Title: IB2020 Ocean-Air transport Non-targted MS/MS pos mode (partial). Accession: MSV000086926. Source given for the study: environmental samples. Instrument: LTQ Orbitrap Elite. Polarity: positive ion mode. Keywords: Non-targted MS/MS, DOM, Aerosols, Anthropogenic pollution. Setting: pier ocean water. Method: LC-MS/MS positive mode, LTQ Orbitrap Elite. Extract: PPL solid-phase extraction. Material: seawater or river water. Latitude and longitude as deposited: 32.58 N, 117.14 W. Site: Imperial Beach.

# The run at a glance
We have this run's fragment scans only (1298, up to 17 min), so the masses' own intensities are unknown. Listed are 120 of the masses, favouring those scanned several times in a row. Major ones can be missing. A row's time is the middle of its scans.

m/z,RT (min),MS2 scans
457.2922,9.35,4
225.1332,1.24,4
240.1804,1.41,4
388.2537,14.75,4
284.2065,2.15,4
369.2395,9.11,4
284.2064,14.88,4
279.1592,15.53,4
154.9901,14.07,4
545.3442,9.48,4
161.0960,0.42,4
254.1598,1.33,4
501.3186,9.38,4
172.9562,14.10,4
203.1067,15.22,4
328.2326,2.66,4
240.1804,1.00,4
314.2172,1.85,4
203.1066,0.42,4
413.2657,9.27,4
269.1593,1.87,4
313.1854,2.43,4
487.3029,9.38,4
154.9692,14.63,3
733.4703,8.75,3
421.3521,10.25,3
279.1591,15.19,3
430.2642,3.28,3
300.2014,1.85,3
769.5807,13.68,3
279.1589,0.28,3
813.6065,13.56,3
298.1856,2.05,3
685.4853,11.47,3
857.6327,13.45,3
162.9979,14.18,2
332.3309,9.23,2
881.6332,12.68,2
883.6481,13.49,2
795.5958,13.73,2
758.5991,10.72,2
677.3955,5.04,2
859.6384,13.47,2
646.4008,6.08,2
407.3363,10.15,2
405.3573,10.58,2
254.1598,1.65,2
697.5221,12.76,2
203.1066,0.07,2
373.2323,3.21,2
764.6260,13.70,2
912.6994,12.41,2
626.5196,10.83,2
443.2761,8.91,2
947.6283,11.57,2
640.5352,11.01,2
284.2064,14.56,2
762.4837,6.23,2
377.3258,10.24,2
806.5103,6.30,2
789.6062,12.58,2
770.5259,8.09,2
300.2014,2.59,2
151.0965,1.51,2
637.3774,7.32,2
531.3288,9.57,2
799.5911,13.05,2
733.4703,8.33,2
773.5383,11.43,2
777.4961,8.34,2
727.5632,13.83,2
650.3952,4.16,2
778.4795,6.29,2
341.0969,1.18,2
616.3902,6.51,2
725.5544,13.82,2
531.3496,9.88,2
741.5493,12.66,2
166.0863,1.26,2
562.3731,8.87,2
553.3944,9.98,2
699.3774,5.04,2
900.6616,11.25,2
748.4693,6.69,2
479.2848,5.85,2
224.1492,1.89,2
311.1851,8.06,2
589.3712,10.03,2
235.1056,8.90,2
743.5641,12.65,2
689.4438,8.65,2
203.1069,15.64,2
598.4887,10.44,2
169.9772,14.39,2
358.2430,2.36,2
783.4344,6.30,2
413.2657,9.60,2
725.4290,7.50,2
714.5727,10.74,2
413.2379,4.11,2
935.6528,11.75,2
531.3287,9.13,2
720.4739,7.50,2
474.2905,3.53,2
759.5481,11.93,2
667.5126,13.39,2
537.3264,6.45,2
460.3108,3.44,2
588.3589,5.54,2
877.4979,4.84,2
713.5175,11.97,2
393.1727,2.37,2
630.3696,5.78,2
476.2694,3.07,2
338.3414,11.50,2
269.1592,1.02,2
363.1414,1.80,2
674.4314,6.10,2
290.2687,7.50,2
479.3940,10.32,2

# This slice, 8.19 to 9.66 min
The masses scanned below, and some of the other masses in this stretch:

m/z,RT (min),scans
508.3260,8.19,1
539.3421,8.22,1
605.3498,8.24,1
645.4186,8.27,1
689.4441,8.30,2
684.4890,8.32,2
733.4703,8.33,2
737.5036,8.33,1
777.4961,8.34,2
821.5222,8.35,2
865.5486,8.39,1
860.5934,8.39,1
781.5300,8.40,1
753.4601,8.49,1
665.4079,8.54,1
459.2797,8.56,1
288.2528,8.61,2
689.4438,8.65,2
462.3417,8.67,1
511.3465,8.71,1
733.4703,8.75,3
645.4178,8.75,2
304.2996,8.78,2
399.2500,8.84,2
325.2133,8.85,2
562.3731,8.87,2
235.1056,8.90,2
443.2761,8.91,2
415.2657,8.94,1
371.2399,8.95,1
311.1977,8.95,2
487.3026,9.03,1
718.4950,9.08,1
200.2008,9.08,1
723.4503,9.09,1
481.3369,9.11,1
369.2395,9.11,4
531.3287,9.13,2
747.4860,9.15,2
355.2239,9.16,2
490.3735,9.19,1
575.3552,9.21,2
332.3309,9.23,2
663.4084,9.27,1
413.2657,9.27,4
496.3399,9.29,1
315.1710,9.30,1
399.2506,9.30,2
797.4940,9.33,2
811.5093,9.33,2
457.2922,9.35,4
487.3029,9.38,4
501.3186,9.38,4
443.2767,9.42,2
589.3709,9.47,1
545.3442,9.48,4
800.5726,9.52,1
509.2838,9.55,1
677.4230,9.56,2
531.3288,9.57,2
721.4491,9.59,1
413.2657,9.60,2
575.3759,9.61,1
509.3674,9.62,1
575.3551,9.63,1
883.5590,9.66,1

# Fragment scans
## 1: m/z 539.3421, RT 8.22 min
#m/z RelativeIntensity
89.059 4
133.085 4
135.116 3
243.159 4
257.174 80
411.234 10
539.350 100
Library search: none. No formula scored well. Small ions: 89.059 C4H9O2+.

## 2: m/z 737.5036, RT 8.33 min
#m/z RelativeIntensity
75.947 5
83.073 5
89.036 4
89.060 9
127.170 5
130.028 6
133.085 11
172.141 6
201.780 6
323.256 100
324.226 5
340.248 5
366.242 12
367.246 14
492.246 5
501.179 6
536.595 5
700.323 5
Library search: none. No formula scored well. Small ions: 89.060 C4H9O2+.

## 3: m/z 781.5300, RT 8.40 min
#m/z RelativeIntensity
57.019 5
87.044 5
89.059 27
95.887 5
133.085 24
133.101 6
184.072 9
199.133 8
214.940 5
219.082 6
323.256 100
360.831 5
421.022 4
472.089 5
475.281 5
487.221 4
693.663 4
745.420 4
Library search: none. No formula scored well. Small ions: 89.059 C4H9O2+. Possible markers: 89.059 (polyethylene glycol unit).

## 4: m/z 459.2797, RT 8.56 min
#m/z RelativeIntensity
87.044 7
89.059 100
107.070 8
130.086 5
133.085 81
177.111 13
Likely decaethylene glycol, OCCOCCOCCOCCOCCOCCOCCOCCOCCOCCO or a close isomer (C20H42O11, [M+H]+). (p = 0.88). Likely class: Organooxygen compounds.
Candidates for C20H42O11 [M+H]+, with the chance of each:
- decaethylene glycol, OCCOCCOCCOCCOCCOCCOCCOCCOCCOCCO (0.45)
- other (0.55)
Peak formulas, by exact mass:
- m/z 177.111 C8H17O4+
- m/z 107.070 C4H11O3+
- m/z 89.059 C4H9O2+
- m/z 87.044 C4H7O2+

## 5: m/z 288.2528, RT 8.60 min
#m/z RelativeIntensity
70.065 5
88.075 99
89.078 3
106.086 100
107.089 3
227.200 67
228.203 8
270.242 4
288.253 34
Lauryl diethanolamide, C16H33NO3, [M+H]+, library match (level 2). SMILES CCCCCCCCCCCC(=O)N(CCO)CCO Branching and double-bond position are not determined by this spectrum. Compound class: Lipids and lipid-like molecules > Fatty Acyls.
Peak formulas, by exact mass:
- m/z 288.253 precursor
- m/z 270.242 C16H32NO2+ loss of H2O
- m/z 227.200 C14H27O2+ loss of C2H7NO
- m/z 106.086 C4H12NO2+
- m/z 88.075 C4H10NO+
- m/z 70.065 C4H8N+

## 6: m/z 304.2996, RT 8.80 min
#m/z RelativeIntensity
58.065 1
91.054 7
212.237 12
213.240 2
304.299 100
Benzododecinium, CCCCCCCCCCCC[N+](C)(C)Cc1ccccc1 or a close isomer (C21H38N, [M]+). (p = 0.97). Likely class: Benzene and substituted derivatives.
Peak formulas, by exact mass:
- m/z 304.299 precursor
- m/z 212.237 C14H30N+ loss of C7H8
- m/z 91.054 C7H7+
- m/z 58.065 C3H8N+

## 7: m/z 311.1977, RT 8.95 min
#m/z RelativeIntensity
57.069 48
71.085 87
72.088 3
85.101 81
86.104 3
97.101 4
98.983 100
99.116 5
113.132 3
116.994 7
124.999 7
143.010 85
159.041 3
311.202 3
C14H32O5P+; most likely C14H31O5P as [M+H]+. No structure assigned. (p = 0.92). Likely class: Organic phosphoric acids and derivatives.
Peak formulas, by exact mass:
- m/z 143.010 C2H8O5P+
- m/z 124.999 C2H6O4P+
- m/z 99.116 C7H15+
- m/z 98.983 H4O4P+
- m/z 85.101 C6H13+
- m/z 71.085 C5H11+
- m/z 57.069 C4H9+

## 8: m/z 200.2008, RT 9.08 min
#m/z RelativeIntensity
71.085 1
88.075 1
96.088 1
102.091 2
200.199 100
C12H26NO+; most likely C12H25NO as [M+H]+. No structure assigned. (p = 0.97).
Candidates for C12H25NO [M+H]+, with the chance of each:
- Dodecanamide, CCCCCCCCCCCC(N)=O (0.48)
- other (0.52)
Peak formulas, by exact mass:
- m/z 200.199 precursor
- m/z 102.091 C5H12NO+ loss of C7H14
- m/z 88.075 C4H10NO+
- m/z 71.085 C5H11+

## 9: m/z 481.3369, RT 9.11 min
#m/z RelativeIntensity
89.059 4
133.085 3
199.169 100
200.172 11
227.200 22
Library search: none. Formula candidates: C24H49O9+, score 0.87. If right, neutral C24H48O9, [M+H]+. If C24H49O9+: assigned product ions: 227.200 C14H27O2+, 199.169 C12H23O2+, 89.059 C4H9O2+.

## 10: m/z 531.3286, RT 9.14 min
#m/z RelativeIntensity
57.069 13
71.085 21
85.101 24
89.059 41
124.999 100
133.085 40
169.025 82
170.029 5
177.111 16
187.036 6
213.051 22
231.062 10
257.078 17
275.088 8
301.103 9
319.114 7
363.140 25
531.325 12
C24H52O10P+; most likely C24H51O10P as [M+H]+. No structure assigned. (p = 0.97). Likely class: Organic phosphoric acids and derivatives.
Candidates for C24H51O10P [M+H]+, with the chance of each:
- CCCCCCCCCCCCOCCOCCOCCOCCOCCOCCOP(=O)(O)O (in silico) (0.21)
- other (0.79)
Peak formulas, by exact mass:
- m/z 531.325 precursor
- m/z 363.140 C12H28O10P+
- m/z 319.114 C10H24O9P+
- m/z 301.103 C10H22O8P+
- m/z 275.088 C8H20O8P+
- m/z 257.078 C8H18O7P+
- m/z 231.062 C6H16O7P+
- m/z 213.051 C6H14O6P+
- m/z 187.036 C4H12O6P+
- m/z 177.111 C8H17O4+
- m/z 169.025 C4H10O5P+
- m/z 124.999 C2H6O4P+
- m/z 89.059 C4H9O2+
- m/z 85.101 C6H13+
- m/z 71.085 C5H11+
- m/z 57.069 C4H9+

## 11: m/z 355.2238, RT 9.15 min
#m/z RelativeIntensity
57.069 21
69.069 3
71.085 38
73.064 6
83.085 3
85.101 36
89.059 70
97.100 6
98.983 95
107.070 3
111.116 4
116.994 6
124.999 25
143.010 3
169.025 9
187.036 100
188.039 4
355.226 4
C16H36O6P+; most likely C16H35O6P as [M+H]+. No structure assigned. (p = 0.99). Likely class: Organic phosphoric acids and derivatives.
Candidates for C16H35O6P [M+H]+, with the chance of each:
- 2-(2-dodecoxyethoxy)ethyl dihydrogen phosphate, CCCCCCCCCCCCOCCOCCOP(=O)(O)O (0.46)
- other (0.54)
Peak formulas, by exact mass:
- m/z 355.226 precursor
- m/z 187.036 C4H12O6P+
- m/z 169.025 C4H10O5P+
- m/z 124.999 C2H6O4P+
- m/z 98.983 H4O4P+
- m/z 97.100 C7H13+
- m/z 89.059 C4H9O2+
- m/z 85.101 C6H13+
- m/z 73.064 C4H9O+
- m/z 71.085 C5H11+
- m/z 57.069 C4H9+

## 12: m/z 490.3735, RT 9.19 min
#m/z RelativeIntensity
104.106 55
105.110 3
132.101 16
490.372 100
Likely LDGCC 16:0, CCCCCCCCCCCCCCCC(=O)OCC(O)COC(OCC[N+](C)(C)C)C(=O)[O-] or a close isomer (C26H51NO7, [M+H]+). (p = 0.84).
Peak formulas, by exact mass:
- m/z 490.372 precursor
- m/z 132.101 C6H14NO2+
- m/z 104.106 C5H14NO+

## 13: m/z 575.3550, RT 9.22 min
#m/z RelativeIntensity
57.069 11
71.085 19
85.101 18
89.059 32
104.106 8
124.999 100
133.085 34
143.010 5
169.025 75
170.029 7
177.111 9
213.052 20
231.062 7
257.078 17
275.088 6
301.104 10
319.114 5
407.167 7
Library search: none. Formula candidates: C31H52NaO8+, score 0.36; C26H56O11P+, score 0.18; C28H56KO9+, score 0.11. Small ions: 104.106 C5H14NO+, 89.059 C4H9O2+, 85.101 C6H13+, 71.085 C5H11+, 57.069 C4H9+. Possible markers: 89.059 (polyethylene glycol unit).

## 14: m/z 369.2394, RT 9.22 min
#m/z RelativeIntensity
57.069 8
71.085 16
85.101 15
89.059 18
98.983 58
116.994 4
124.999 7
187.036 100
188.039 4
C17H38O6P+; most likely C17H37O6P as [M+H]+. No structure assigned. (p = 0.93). Likely class: Organic phosphoric acids and derivatives.
Candidates for C17H37O6P [M+H]+, with the chance of each:
- 2-(2-tridecoxyethoxy)ethyl dihydrogen phosphate, CCCCCCCCCCCCCOCCOCCOP(=O)(O)O (0.23)
- 2-[2-(11-methyldodecoxy)ethoxy]ethyl dihydrogen phosphate, CC(C)CCCCCCCCCCOCCOCCOP(=O)(O)O (0.13)
- other (0.64)
Peak formulas, by exact mass:
- m/z 187.036 C4H12O6P+
- m/z 124.999 C2H6O4P+
- m/z 98.983 H4O4P+
- m/z 89.059 C4H9O2+
- m/z 85.101 C6H13+
- m/z 71.085 C5H11+
- m/z 57.069 C4H9+

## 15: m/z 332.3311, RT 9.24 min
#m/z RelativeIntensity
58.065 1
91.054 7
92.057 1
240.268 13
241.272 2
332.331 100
Benzyl-dimethyl-tetradecylammonium, CCCCCCCCCCCCCC[N+](C)(C)Cc1ccccc1 or a close isomer (C23H42N, [M]+). (p = 0.96). Likely class: Benzene and substituted derivatives.
Peak formulas, by exact mass:
- m/z 332.331 precursor
- m/z 240.268 C16H34N+ loss of C7H8
- m/z 91.054 C7H7+
- m/z 58.065 C3H8N+

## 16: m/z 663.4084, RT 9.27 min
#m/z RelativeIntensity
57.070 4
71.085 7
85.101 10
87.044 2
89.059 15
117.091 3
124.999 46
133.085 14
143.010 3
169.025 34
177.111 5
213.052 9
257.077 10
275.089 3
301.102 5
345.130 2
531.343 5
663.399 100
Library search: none. Formula candidates: C30H64O13P+, score 0.63; C35H60NaO10+, score 0.30. If right, neutral C30H63O13P, [M+H]+. If C30H64O13P+: assigned ions: 531.343 C28H52O7P+, 345.130 C12H26O9P+, 301.102 C10H22O8P+, 275.089 C15H15O5+, 257.077 C8H18O7P+, 213.052 C6H14O6P+, 177.111 C8H17O4+, 169.025 C4H10O5P+, 143.010 C2H8O5P+, 124.999 C2H6O4P+, 117.091 C6H13O2+, 89.059 C4H9O2+, 87.044 C4H7O2+, 85.101 C6H13+, 71.085 C5H11+, 57.070 C4H9+.

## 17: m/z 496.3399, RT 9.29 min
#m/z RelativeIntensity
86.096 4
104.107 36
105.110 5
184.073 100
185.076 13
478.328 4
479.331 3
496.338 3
lysophosphatidylcholine; LPC 16:0; C24H50NO7P; [M+H]+.
Peak formulas, by exact mass:
- m/z 496.338 precursor
- m/z 478.328 C24H49NO6P+ loss of H2O
- m/z 184.073 C5H15NO4P+
- m/z 104.107 C5H14NO+

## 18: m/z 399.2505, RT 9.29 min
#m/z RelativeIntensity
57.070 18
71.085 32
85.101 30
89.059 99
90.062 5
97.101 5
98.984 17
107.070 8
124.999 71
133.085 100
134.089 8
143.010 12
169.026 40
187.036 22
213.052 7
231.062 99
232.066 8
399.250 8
Tentatively 2-[2-(2-dodecoxyethoxy)ethoxy]ethyl dihydrogen phosphate, CCCCCCCCCCCCOCCOCCOCCOP(=O)(O)O or a related isomer (C18H39O7P, [M+H]+). (p = 0.51). Likely class: Organic phosphoric acids and derivatives.
Candidates for C18H39O7P [M+H]+, with the chance of each:
- 2-[2-(2-dodecoxyethoxy)ethoxy]ethyl dihydrogen phosphate, CCCCCCCCCCCCOCCOCCOCCOP(=O)(O)O (0.39)
- other (0.61)
Peak formulas, by exact mass:
- m/z 399.250 precursor
- m/z 231.062 C6H16O7P+
- m/z 213.052 C6H14O6P+
- m/z 187.036 C4H12O6P+
- m/z 169.026 C4H10O5P+
- m/z 143.010 C2H8O5P+
- m/z 124.999 C2H6O4P+
- m/z 107.070 C4H11O3+
- m/z 98.984 H4O4P+
- m/z 97.101 C7H13+
- m/z 89.059 C4H9O2+
- m/z 85.101 C6H13+
- m/z 71.085 C5H11+
- m/z 57.070 C4H9+

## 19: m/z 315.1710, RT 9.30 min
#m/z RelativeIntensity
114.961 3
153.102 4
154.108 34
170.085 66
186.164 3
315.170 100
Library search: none. No formula scored well. Small ions: 154.108 C6H12N5+, 153.102 C8H13N2O+.

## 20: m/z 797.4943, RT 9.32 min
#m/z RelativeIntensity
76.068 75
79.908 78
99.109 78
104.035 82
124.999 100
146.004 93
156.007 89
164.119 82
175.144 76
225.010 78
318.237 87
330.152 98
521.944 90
Best ion formula, uncertain: C36H79O14P2+. This ion alone may not settle the call.

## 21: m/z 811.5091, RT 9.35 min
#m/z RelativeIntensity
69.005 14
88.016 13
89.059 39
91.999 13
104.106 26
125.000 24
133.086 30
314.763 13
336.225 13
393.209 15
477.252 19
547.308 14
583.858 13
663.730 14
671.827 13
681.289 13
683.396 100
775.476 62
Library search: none. No formula scored well. Small ions: 104.106 C5H14NO+, 89.059 C4H9O2+. Possible markers: 104.106 (choline), 89.059 (polyethylene glycol unit).

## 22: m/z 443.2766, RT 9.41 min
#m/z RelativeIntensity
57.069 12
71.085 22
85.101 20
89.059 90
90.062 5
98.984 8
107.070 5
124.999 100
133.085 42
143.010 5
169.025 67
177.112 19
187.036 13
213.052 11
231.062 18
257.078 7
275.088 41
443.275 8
Tentatively CCCCCCCCCCCCOCCOCCOCCOCCOP(=O)(O)O or a related isomer (C20H43O8P, [M+H]+). (p = 0.65). Likely class: Organic phosphoric acids and derivatives.
Peak formulas, by exact mass:
- m/z 443.275 precursor
- m/z 275.088 C8H20O8P+
- m/z 257.078 C8H18O7P+
- m/z 231.062 C6H16O7P+
- m/z 213.052 C6H14O6P+
- m/z 187.036 C4H12O6P+
- m/z 177.112 C8H17O4+
- m/z 169.025 C4H10O5P+
- m/z 143.010 C2H8O5P+
- m/z 124.999 C2H6O4P+
- m/z 107.070 C4H11O3+
- m/z 98.984 H4O4P+
- m/z 89.059 C4H9O2+
- m/z 85.101 C6H13+
- m/z 71.085 C5H11+
- m/z 57.069 C4H9+

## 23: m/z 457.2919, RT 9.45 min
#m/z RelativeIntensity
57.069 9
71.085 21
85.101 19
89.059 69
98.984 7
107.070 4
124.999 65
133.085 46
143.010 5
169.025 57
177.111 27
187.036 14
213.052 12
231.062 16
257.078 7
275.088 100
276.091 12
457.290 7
Tentatively CCCCCCCCCCCCCOCCOCCOCCOCCOP(=O)(O)O or a related isomer (C21H45O8P, [M+H]+). (p = 0.51). Likely class: Organic phosphoric acids and derivatives.
Candidates for C21H45O8P [M+H]+, with the chance of each:
- CCCCCCCCCCCCCOCCOCCOCCOCCOP(=O)(O)O (0.32)
- CC(C)CCCCCCCCCCOCCOCCOCCOCCOP(=O)(O)O (in silico) (0.03)
- other (0.65)
Peak formulas, by exact mass:
- m/z 457.290 precursor
- m/z 275.088 C8H20O8P+
- m/z 257.078 C8H18O7P+
- m/z 231.062 C6H16O7P+
- m/z 213.052 C6H14O6P+
- m/z 187.036 C4H12O6P+
- m/z 177.111 C8H17O4+
- m/z 169.025 C4H10O5P+
- m/z 143.010 C2H8O5P+
- m/z 124.999 C2H6O4P+
- m/z 107.070 C4H11O3+
- m/z 98.984 H4O4P+
- m/z 89.059 C4H9O2+
- m/z 85.101 C6H13+
- m/z 71.085 C5H11+
- m/z 57.069 C4H9+

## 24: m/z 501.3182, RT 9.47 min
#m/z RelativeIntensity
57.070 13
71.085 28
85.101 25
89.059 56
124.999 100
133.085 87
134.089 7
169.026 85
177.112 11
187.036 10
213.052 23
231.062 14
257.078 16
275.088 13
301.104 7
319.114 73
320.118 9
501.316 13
Tentatively CCCCCCCCCCCCCOCCOCCOCCOCCOCCOP(=O)(O)O or a related isomer (C23H49O9P, [M+H]+). (p = 0.51). Likely class: Organic phosphoric acids and derivatives.
Candidates for C23H49O9P [M+H]+, with the chance of each:
- CCCCCCCCCCCCCOCCOCCOCCOCCOCCOP(=O)(O)O (0.21)
- other (0.79)
Peak formulas, by exact mass:
- m/z 501.316 precursor
- m/z 319.114 C10H24O9P+
- m/z 301.104 C10H22O8P+
- m/z 275.088 C8H20O8P+
- m/z 257.078 C8H18O7P+
- m/z 231.062 C6H16O7P+
- m/z 213.052 C6H14O6P+
- m/z 187.036 C4H12O6P+
- m/z 177.112 C8H17O4+
- m/z 169.026 C4H10O5P+
- m/z 124.999 C2H6O4P+
- m/z 89.059 C4H9O2+
- m/z 85.101 C6H13+
- m/z 71.085 C5H11+
- m/z 57.070 C4H9+

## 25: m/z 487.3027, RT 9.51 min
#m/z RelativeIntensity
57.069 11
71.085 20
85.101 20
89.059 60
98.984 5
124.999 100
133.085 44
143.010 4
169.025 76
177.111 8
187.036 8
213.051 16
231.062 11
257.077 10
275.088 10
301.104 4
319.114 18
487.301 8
Tentatively CCCCCCCCCCCCOCCOCCOCCOCCOCCOP(=O)(O)O or a related isomer (C22H47O9P, [M+H]+). (p = 0.66). Likely class: Organic phosphoric acids and derivatives.
Peak formulas, by exact mass:
- m/z 487.301 precursor
- m/z 319.114 C10H24O9P+
- m/z 275.088 C8H20O8P+
- m/z 257.077 C8H18O7P+
- m/z 231.062 C6H16O7P+
- m/z 213.051 C6H14O6P+
- m/z 187.036 C4H12O6P+
- m/z 177.111 C8H17O4+
- m/z 169.025 C4H10O5P+
- m/z 124.999 C2H6O4P+
- m/z 98.984 H4O4P+
- m/z 89.059 C4H9O2+
- m/z 85.101 C6H13+
- m/z 71.085 C5H11+
- m/z 57.069 C4H9+

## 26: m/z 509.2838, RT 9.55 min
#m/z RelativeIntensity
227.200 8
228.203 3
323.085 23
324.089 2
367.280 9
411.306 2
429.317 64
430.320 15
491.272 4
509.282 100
Tentatively CCCCCCCCCCCCOCCOCCOCCOCCOCCOP(=O)(O)O or a related isomer (C22H47O9P, [M+Na]+). (p = 0.62).
Peak formulas, by exact mass:
- m/z 509.282 precursor
- m/z 491.272 C22H45NaO8P+ loss of H2O
- m/z 429.317 C22H46NaO6+ loss of HPO3
- m/z 367.280 C20H40NaO4+
- m/z 323.085 C10H21NaO8P+
- m/z 227.200 C14H27O2+

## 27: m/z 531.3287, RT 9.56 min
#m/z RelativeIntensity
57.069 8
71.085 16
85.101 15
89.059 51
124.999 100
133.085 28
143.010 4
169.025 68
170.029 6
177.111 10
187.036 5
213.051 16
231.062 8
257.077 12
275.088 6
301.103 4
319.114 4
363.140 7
C24H52O10P+; most likely C24H51O10P as [M+H]+. No structure assigned. (p = 0.97). Likely class: Organic phosphoric acids and derivatives.
Candidates for C24H51O10P [M+H]+, with the chance of each:
- CCCCCCCCCCCCOCCOCCOCCOCCOCCOCCOP(=O)(O)O (in silico) (0.21)
- other (0.79)
Peak formulas, by exact mass:
- m/z 363.140 C12H28O10P+
- m/z 319.114 C10H24O9P+
- m/z 301.103 C10H22O8P+
- m/z 275.088 C8H20O8P+
- m/z 257.077 C8H18O7P+
- m/z 231.062 C6H16O7P+
- m/z 213.051 C6H14O6P+
- m/z 187.036 C4H12O6P+
- m/z 177.111 C8H17O4+
- m/z 169.025 C4H10O5P+
- m/z 124.999 C2H6O4P+
- m/z 89.059 C4H9O2+
- m/z 85.101 C6H13+
- m/z 71.085 C5H11+
- m/z 57.069 C4H9+

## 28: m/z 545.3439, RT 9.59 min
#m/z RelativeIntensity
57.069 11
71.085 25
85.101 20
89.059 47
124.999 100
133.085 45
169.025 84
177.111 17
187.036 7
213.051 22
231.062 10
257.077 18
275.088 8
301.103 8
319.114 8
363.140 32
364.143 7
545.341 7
Tentatively CCCCCCCCCCCCCOCCOCCOCCOCCOCCOCCOP(=O)(O)O or a related isomer (C25H53O10P, [M+H]+). (p = 0.51). Likely class: Organic phosphoric acids and derivatives.
Candidates for C25H53O10P [M+H]+, with the chance of each:
- CCCCCCCCCCCCCOCCOCCOCCOCCOCCOCCOP(=O)(O)O (0.18)
- CC(C)CCCCCCCCCCOCCOCCOCCOCCOCCOCCOP(=O)(O)O (0.08)
- other (0.74)
Peak formulas, by exact mass:
- m/z 545.341 precursor
- m/z 363.140 C12H28O10P+
- m/z 319.114 C10H24O9P+
- m/z 301.103 C10H22O8P+
- m/z 275.088 C8H20O8P+
- m/z 257.077 C8H18O7P+
- m/z 231.062 C6H16O7P+
- m/z 213.051 C6H14O6P+
- m/z 187.036 C4H12O6P+
- m/z 177.111 C8H17O4+
- m/z 169.025 C4H10O5P+
- m/z 124.999 C2H6O4P+
- m/z 89.059 C4H9O2+
- m/z 85.101 C6H13+
- m/z 71.085 C5H11+
- m/z 57.069 C4H9+

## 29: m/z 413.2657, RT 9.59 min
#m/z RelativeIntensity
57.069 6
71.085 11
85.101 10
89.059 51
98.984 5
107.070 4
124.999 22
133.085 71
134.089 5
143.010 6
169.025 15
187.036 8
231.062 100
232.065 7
Tentatively 2-[2-(2-tridecoxyethoxy)ethoxy]ethyl dihydrogen phosphate, CCCCCCCCCCCCCOCCOCCOCCOP(=O)(O)O or a related isomer (C19H41O7P, [M+H]+). (p = 0.51). Likely class: Organic phosphoric acids and derivatives.
Candidates for C19H41O7P [M+H]+, with the chance of each:
- 2-[2-(2-tridecoxyethoxy)ethoxy]ethyl dihydrogen phosphate, CCCCCCCCCCCCCOCCOCCOCCOP(=O)(O)O (0.37)
- CC(C)CCCCCCCCCCOCCOCCOCCOP(=O)(O)O (0.23)
- CCCCCCCCCCCCCOP(=O)(O)OCCOCCOCCO (0.03)
- other (0.37)
Peak formulas, by exact mass:
- m/z 231.062 C6H16O7P+
- m/z 187.036 C4H12O6P+
- m/z 169.025 C4H10O5P+
- m/z 143.010 C2H8O5P+
- m/z 124.999 C2H6O4P+
- m/z 98.984 H4O4P+
- m/z 89.059 C4H9O2+
- m/z 85.101 C6H13+
- m/z 71.085 C5H11+
- m/z 57.069 C4H9+

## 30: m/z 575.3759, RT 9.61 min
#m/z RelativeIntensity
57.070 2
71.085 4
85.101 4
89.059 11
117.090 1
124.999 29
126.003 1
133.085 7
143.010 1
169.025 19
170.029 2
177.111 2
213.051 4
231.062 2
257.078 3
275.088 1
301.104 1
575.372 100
Tentatively CCCCCCCCCCCC(=O)OCCOCCOCCOCCOCCOCCOCCOCCO or a related isomer (C28H56O10, [M+Na]+). This ion alone may not settle the call. (p = 0.52).
Peak formulas, by exact mass:
- m/z 575.372 precursor
- m/z 177.111 C8H17O4+
- m/z 89.059 C4H9O2+
- m/z 85.101 C6H13+
- m/z 71.085 C5H11+
- m/z 57.070 C4H9+

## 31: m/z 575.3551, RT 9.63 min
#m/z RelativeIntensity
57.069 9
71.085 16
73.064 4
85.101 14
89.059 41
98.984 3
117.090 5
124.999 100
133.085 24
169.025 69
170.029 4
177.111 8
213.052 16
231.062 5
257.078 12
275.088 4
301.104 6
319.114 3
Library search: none. Formula candidates: C31H52NaO8+, score 0.37; C26H56O11P+, score 0.16; C28H56KO9+, score 0.11. Small ions: 89.059 C4H9O2+, 85.101 C6H13+, 71.085 C5H11+, 57.069 C4H9+. Possible markers: 89.059 (polyethylene glycol unit).

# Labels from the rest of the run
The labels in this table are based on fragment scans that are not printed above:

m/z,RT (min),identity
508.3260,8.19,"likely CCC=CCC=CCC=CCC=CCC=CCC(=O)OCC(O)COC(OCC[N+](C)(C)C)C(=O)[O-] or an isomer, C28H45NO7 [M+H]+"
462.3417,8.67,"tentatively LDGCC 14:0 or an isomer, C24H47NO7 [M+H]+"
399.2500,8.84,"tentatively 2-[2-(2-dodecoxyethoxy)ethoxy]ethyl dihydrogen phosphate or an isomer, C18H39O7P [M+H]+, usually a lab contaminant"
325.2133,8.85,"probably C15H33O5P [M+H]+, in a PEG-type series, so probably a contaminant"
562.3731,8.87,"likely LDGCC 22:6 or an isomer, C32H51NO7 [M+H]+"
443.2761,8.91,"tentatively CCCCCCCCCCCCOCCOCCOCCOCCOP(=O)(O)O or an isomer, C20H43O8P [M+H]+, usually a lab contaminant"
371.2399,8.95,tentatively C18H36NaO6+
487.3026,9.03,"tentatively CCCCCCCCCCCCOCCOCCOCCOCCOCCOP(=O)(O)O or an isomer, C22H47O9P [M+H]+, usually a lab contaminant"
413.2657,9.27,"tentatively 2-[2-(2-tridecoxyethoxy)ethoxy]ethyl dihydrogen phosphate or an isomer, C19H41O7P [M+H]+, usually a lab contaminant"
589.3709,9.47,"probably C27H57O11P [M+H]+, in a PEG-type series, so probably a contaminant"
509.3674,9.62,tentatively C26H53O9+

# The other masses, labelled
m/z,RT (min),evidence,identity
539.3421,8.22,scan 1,no label
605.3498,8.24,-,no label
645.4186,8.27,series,"likely a PEG-type polymer or detergent, one of a series with steps of C2H4O"
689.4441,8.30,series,"likely a PEG-type polymer or detergent, one of a series with steps of C2H4O"
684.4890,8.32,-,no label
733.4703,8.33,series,"likely a PEG-type polymer or detergent, one of a series with steps of C2H4O"
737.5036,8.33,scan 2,no label
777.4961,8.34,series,"likely a PEG-type polymer or detergent, one of a series with steps of C2H4O"
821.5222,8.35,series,"likely a PEG-type polymer or detergent, one of a series with steps of C2H4O"
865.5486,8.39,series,"likely a PEG-type polymer or detergent, one of a series with steps of C2H4O"
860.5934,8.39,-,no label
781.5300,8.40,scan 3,no label
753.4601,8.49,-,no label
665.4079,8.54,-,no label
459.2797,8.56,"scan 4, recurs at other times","likely decaethylene glycol or an isomer, C20H42O11 [M+H]+, usually a lab contaminant (perhaps background, or a peak's tail)"
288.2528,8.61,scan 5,"putatively Lauryl diethanolamide or an isomer, C16H33NO3 [M+H]+, usually a lab contaminant"
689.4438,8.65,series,"likely a PEG-type polymer or detergent, one of a series with steps of C2H4O"
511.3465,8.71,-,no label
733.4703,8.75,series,"likely a PEG-type polymer or detergent, one of a series with steps of C2H4O"
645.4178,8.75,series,"likely a PEG-type polymer or detergent, one of a series with steps of C2H4O"
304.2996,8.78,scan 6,"Benzododecinium or an isomer, C21H38N [M]+, usually a lab contaminant"
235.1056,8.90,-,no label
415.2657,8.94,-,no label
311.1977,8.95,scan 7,"probably C14H31O5P [M+H]+, in a PEG-type series, so probably a contaminant"
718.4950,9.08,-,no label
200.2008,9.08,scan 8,probably C12H25NO [M+H]+
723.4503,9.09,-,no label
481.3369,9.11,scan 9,no label
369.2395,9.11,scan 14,"probably C17H37O6P [M+H]+, in a PEG-type series, so probably a contaminant"
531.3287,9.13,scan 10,"probably C24H51O10P [M+H]+, in a PEG-type series, so probably a contaminant"
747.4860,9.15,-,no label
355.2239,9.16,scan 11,"probably C16H35O6P [M+H]+, in a PEG-type series, so probably a contaminant"
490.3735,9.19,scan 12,"likely LDGCC 16:0 or an isomer, C26H51NO7 [M+H]+"
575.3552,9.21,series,"likely a PEG-type polymer or detergent, one of a series with steps of C2H4O"
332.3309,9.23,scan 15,"Benzyl-dimethyl-tetradecylammonium or an isomer, C23H42N [M]+, usually a lab contaminant"
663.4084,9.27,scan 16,no label
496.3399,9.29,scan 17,"LPC 16:0, C24H50NO7P [M+H]+"
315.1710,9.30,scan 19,no label
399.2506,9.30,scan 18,"tentatively 2-[2-(2-dodecoxyethoxy)ethoxy]ethyl dihydrogen phosphate or an isomer, C18H39O7P [M+H]+, usually a lab contaminant"
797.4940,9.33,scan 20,tentatively C36H79O14P2+
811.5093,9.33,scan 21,no label
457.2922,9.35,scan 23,"tentatively CCCCCCCCCCCCCOCCOCCOCCOCCOP(=O)(O)O or an isomer, C21H45O8P [M+H]+, usually a lab contaminant"
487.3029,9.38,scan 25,"tentatively CCCCCCCCCCCCOCCOCCOCCOCCOCCOP(=O)(O)O or an isomer, C22H47O9P [M+H]+, usually a lab contaminant"
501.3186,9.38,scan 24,"tentatively CCCCCCCCCCCCCOCCOCCOCCOCCOCCOP(=O)(O)O or an isomer, C23H49O9P [M+H]+, usually a lab contaminant"
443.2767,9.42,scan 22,"tentatively CCCCCCCCCCCCOCCOCCOCCOCCOP(=O)(O)O or an isomer, C20H43O8P [M+H]+, usually a lab contaminant"
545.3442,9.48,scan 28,"tentatively CCCCCCCCCCCCCOCCOCCOCCOCCOCCOCCOP(=O)(O)O or an isomer, C25H53O10P [M+H]+, usually a lab contaminant"
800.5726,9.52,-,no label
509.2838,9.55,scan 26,"tentatively CCCCCCCCCCCCOCCOCCOCCOCCOCCOP(=O)(O)O or an isomer, C22H47O9P [M+Na]+, usually a lab contaminant"
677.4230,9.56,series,"likely a PEG-type polymer or detergent, one of a series with steps of C2H4O"
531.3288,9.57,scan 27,"probably C24H51O10P [M+H]+, in a PEG-type series, so probably a contaminant"
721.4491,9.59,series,"likely a PEG-type polymer or detergent, one of a series with steps of C2H4O"
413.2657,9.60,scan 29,"tentatively 2-[2-(2-tridecoxyethoxy)ethoxy]ethyl dihydrogen phosphate or an isomer, C19H41O7P [M+H]+, usually a lab contaminant"
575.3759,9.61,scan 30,"tentatively CCCCCCCCCCCC(=O)OCCOCCOCCOCCOCCOCCOCCOCCO or an isomer, C28H56O10 [M+Na]+, usually a lab contaminant"
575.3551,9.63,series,"likely a PEG-type polymer or detergent, one of a series with steps of C2H4O"
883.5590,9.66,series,"likely a PEG-type polymer or detergent, one of a series with steps of C2H4O"